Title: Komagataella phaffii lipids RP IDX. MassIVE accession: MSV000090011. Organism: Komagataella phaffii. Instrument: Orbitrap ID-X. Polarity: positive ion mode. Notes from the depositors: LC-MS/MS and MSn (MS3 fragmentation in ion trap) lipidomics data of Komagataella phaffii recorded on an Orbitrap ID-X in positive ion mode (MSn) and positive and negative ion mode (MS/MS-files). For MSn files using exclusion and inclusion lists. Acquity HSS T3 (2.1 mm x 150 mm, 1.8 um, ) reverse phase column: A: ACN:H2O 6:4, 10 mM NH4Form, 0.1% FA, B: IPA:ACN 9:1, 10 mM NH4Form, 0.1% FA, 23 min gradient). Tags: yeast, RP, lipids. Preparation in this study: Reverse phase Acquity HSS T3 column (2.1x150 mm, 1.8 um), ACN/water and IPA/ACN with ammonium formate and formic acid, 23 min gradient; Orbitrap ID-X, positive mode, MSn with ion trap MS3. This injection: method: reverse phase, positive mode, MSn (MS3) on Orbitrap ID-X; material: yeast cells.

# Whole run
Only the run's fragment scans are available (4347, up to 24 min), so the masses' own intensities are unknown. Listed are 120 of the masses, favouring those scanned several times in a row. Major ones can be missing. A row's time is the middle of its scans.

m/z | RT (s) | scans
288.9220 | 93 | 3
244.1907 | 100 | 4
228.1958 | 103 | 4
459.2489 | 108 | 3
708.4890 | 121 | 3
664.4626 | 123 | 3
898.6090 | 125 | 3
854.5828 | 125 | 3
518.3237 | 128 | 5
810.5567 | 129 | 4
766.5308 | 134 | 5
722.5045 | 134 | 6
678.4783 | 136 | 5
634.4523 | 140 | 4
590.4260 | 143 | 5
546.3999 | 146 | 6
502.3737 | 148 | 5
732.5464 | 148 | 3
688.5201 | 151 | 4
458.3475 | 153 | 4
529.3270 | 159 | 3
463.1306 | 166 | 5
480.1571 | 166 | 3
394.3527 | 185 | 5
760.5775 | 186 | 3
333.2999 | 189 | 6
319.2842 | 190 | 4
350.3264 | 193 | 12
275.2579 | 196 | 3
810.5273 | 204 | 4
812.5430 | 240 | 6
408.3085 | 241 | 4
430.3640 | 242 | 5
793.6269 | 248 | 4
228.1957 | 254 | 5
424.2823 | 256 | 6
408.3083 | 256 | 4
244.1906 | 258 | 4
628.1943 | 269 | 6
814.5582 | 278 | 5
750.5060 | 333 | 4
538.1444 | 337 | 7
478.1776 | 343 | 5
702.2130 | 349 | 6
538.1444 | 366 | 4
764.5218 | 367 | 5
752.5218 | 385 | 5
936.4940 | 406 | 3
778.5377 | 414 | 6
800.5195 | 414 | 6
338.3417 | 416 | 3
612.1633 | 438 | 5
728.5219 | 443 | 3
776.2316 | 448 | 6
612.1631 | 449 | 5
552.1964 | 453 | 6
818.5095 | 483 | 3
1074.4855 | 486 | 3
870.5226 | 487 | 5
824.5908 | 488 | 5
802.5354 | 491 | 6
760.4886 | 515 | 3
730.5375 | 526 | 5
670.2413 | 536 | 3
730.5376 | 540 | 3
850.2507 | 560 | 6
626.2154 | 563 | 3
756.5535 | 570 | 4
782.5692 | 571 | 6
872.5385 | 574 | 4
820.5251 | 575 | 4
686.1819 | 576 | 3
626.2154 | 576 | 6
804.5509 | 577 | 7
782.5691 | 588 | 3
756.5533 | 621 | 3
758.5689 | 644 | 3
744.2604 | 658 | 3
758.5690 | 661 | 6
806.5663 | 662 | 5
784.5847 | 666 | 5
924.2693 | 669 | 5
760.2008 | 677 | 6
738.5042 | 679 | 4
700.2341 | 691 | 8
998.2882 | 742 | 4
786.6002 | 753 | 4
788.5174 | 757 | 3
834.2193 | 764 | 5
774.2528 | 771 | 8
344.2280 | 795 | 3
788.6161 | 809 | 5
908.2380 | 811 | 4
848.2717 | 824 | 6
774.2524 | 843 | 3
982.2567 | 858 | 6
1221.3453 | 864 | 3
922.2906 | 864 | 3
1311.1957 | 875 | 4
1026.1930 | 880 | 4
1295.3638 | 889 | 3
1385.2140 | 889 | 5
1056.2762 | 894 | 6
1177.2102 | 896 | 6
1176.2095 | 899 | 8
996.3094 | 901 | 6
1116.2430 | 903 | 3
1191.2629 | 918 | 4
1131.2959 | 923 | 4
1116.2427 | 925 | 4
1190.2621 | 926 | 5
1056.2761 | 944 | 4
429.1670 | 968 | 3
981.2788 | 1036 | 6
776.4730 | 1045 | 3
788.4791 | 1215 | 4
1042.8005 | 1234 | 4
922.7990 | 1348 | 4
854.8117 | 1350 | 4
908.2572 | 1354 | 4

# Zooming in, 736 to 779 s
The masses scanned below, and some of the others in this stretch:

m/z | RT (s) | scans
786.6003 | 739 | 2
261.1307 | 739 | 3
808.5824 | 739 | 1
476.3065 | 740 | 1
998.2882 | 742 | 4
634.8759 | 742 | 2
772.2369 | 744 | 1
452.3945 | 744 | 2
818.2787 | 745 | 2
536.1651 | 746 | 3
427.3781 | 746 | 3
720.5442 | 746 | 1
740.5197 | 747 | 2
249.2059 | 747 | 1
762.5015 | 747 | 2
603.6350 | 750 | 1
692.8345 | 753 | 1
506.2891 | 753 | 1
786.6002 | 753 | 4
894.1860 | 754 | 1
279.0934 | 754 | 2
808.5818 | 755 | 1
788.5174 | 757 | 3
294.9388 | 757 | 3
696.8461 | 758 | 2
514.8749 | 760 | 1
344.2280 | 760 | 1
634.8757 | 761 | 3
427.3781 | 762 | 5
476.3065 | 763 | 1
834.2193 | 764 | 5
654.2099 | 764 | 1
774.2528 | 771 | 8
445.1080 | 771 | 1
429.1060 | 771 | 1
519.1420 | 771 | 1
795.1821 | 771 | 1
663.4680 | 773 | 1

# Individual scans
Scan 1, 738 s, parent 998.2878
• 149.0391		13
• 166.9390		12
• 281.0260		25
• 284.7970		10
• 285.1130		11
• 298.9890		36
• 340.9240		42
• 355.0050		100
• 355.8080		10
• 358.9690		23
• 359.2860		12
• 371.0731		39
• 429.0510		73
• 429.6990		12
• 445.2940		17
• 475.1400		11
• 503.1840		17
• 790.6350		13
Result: Likely siloxane background ion. A better scan would help confirm this.

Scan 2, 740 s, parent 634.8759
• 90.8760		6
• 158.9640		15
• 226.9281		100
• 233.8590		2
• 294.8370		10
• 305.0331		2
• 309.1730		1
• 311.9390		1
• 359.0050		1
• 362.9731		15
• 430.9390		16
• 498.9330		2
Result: Likely salt cluster ion.

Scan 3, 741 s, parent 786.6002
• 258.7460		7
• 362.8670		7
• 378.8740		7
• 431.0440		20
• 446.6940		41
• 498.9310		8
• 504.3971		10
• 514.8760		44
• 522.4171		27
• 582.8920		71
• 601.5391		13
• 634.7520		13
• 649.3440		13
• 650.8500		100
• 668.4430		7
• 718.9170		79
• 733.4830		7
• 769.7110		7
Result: Tentative composition C44H85NO8P+. Some main peaks are unassigned, so the spectrum may be mixed.

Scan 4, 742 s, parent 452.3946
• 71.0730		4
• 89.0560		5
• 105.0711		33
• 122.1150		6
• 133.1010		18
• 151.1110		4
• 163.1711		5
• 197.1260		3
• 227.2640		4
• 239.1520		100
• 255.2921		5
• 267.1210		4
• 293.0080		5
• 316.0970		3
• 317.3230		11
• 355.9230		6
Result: Tentative composition C24H54NO6+. The call may need more than this one scan.

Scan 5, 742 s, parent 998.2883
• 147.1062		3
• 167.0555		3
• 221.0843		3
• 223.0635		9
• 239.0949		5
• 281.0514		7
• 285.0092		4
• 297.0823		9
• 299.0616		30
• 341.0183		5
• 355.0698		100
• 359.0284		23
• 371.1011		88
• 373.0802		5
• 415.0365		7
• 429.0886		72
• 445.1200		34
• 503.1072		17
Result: Likely siloxane background ion.

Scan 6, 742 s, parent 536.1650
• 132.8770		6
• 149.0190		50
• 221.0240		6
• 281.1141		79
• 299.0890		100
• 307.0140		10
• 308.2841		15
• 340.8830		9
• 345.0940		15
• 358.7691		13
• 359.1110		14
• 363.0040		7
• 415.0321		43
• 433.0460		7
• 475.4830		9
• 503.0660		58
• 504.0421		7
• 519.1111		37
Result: Likely siloxane background ion. A better scan would help confirm this.

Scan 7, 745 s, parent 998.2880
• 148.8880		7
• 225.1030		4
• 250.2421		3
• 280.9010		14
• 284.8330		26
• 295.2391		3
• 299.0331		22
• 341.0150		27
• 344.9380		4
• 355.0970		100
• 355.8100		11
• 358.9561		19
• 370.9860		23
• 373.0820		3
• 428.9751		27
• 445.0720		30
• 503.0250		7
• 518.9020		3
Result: Likely siloxane background ion. A better scan would help confirm this.

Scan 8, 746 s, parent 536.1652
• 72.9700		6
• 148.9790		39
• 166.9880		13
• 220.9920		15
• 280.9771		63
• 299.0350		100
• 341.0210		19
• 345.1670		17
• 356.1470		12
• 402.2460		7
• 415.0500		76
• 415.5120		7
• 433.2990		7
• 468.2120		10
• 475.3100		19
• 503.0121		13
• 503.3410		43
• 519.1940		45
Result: Likely siloxane background ion. A better scan would help confirm this.

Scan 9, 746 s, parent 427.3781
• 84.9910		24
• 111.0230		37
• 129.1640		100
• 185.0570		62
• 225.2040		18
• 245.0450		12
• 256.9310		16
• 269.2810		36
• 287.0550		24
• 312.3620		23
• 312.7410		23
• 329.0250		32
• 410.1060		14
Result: Tentative composition C26H51O4+.

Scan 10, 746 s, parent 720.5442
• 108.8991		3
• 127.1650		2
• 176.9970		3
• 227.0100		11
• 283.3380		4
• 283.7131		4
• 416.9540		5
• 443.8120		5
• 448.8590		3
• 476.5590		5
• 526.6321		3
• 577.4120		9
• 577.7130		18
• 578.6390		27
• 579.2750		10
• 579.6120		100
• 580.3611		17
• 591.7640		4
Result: Tentative composition C39H77NO8P+. The selected precursor is its M+2 isotope peak.

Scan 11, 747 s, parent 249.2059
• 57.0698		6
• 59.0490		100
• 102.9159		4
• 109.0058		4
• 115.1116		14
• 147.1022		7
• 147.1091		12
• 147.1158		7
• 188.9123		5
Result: Ion C13H29O4+, likely [M+H]+ of C13H28O4; structure open. Class: Organooxygen compounds.
Structure candidates for C13H28O4 [M+H]+, most likely first:
  Tri(propylene glycol) butyl ether, CCCCOCC(C)OCC(C)OCC(C)O: 0.11
  2-[2-(2-butoxypropoxy)propoxy]propan-1-ol, CCCCOC(C)COC(C)COC(C)CO: 0.04
  3-[3-(3-butoxypropoxy)propoxy]propan-1-ol, CCCCOCCCOCCCOCCCO: 0.03
  other: 0.82
Assigned peaks:
  57.0698: C4H9+
  59.0490: C3H7O+
  115.1116: C7H15O+
  147.1022: C7H15O3+
  147.1158: C11H15+

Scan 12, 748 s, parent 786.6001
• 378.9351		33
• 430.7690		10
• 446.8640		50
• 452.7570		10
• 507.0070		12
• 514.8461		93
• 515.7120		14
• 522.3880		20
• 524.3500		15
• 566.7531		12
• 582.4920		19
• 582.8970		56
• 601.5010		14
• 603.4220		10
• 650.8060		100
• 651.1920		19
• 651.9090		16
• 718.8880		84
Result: Tentative composition C44H85NO8P+. A better scan would help confirm this. Some main peaks are unassigned, so the spectrum may be mixed.

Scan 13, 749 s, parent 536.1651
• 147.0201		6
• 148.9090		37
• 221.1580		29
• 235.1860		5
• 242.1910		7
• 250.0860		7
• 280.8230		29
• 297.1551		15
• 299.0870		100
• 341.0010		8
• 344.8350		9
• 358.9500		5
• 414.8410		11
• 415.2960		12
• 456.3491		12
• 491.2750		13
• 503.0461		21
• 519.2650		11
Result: Likely siloxane background ion. A better scan would help confirm this.

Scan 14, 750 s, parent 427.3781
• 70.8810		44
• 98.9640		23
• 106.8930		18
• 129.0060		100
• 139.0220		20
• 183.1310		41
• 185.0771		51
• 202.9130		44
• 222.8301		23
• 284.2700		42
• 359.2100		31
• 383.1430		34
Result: Tentative composition C26H51O4+. A better scan would help confirm this.

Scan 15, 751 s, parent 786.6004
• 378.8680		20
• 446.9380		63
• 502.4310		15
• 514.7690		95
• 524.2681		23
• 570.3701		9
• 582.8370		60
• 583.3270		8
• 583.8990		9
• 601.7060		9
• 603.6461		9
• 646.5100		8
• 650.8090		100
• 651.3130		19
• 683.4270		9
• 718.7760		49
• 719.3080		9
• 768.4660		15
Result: Tentative composition C44H85NO8P+. Some main peaks are unassigned, so the spectrum may be mixed.

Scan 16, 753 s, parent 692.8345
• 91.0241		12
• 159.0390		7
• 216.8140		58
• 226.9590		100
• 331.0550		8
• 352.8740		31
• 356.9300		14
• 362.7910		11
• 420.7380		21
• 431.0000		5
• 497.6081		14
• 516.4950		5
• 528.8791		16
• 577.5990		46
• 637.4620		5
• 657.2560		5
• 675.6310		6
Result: Likely inorganic or metal-containing ion.

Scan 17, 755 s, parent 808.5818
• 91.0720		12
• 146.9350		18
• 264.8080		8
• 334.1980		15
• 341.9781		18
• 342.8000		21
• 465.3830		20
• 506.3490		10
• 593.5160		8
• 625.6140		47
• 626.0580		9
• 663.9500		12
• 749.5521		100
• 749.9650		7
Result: Tentative composition C44H84NNaO8P+. Another ion of the same compound would help confirm this.

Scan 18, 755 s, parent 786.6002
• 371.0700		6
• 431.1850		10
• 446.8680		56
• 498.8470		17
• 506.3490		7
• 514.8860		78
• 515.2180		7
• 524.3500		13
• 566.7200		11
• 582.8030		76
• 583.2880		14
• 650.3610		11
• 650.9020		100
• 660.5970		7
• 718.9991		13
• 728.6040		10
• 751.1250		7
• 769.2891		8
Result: Tentative composition C44H85NO8P+. Some main peaks are unassigned, so the spectrum may be mixed.

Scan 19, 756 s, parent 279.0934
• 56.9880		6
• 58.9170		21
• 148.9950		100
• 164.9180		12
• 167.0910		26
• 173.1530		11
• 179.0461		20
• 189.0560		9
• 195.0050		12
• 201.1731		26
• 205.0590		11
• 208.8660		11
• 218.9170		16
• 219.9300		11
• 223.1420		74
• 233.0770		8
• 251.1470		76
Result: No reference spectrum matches. No confident formula. Fragments with one fitting formula: 167.0910 C6H15O5+.

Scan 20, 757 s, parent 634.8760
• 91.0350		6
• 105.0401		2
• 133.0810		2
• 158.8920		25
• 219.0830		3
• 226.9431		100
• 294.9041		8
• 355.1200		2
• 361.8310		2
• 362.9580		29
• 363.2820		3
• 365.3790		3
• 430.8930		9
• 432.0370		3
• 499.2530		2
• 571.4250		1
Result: Likely salt cluster ion.

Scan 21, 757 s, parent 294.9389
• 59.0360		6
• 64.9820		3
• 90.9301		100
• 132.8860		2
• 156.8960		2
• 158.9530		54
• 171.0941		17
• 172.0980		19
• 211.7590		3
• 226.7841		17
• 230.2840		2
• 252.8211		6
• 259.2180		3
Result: Likely salt cluster ion.

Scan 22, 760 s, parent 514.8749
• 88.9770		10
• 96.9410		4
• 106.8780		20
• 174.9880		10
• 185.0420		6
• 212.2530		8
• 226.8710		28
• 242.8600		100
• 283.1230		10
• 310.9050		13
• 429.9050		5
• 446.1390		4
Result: Likely inorganic or metal-containing ion.

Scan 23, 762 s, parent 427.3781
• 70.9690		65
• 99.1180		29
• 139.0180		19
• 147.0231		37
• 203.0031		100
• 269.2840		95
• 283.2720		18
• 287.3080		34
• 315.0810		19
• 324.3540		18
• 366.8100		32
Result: Tentative composition C26H51O4+.

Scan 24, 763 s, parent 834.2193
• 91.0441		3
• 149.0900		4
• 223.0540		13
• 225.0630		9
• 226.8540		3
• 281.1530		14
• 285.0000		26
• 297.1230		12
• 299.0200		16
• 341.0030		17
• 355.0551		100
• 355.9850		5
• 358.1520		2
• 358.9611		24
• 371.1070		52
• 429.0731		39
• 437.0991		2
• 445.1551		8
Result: Likely siloxane background ion. A better scan would help confirm this.

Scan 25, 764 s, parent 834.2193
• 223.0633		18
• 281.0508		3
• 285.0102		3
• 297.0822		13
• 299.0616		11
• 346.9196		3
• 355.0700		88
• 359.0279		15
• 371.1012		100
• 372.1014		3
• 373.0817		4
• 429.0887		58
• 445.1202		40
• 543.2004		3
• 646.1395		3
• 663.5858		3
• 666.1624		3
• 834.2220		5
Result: Likely siloxane background ion.

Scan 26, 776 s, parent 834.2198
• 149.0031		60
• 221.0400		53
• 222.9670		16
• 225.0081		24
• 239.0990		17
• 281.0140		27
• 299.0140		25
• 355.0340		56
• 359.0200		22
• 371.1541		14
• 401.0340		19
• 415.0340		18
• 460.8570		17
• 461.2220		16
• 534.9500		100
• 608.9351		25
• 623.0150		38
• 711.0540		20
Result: Likely siloxane background ion. A better scan would help confirm this.

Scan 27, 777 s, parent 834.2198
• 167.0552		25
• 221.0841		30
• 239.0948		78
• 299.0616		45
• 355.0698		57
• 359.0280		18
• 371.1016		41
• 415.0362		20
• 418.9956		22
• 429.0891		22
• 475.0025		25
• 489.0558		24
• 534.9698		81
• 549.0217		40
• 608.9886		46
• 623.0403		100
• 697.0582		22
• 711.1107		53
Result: Likely siloxane background ion. A better scan would help confirm this.

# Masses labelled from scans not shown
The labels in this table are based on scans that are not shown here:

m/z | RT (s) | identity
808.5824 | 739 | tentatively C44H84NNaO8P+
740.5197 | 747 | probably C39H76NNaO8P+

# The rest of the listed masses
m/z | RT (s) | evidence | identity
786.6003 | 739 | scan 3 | tentatively C44H85NO8P+ (the spectrum may be mixed)
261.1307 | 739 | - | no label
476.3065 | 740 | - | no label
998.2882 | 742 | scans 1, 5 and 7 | probably a siloxane background ion
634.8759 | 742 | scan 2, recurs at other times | probably a salt cluster ion (perhaps background, or a peak's tail)
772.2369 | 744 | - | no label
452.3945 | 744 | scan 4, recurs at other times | tentatively C24H54NO6+ (perhaps background, or a peak's tail)
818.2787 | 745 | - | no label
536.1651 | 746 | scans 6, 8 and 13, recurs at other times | probably a siloxane background ion (perhaps background, or a peak's tail)
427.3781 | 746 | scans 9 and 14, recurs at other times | tentatively C26H51O4+ (perhaps background, or a peak's tail)
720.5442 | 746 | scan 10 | perhaps an isotope peak of C39H77NO8P+
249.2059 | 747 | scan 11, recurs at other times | probably C13H28O4 [M+H]+ (perhaps background, or a peak's tail)
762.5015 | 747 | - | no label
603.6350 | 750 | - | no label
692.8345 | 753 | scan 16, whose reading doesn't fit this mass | no label
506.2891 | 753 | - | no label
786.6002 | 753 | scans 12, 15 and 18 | tentatively C44H85NO8P+ (the spectrum may be mixed)
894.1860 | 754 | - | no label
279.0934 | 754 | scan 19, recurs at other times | no label (perhaps background, or a peak's tail)
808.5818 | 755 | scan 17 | tentatively C44H84NNaO8P+
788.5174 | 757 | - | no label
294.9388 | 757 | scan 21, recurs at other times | probably a salt cluster ion (perhaps background, or a peak's tail)
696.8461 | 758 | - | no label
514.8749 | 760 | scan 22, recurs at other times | probably an inorganic or metal-containing ion (perhaps background, or a peak's tail)
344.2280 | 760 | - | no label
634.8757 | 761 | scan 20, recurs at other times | probably a salt cluster ion (perhaps background, or a peak's tail)
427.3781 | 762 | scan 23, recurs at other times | tentatively C26H51O4+ (perhaps background, or a peak's tail)
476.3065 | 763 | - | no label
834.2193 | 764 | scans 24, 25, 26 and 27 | probably a siloxane background ion
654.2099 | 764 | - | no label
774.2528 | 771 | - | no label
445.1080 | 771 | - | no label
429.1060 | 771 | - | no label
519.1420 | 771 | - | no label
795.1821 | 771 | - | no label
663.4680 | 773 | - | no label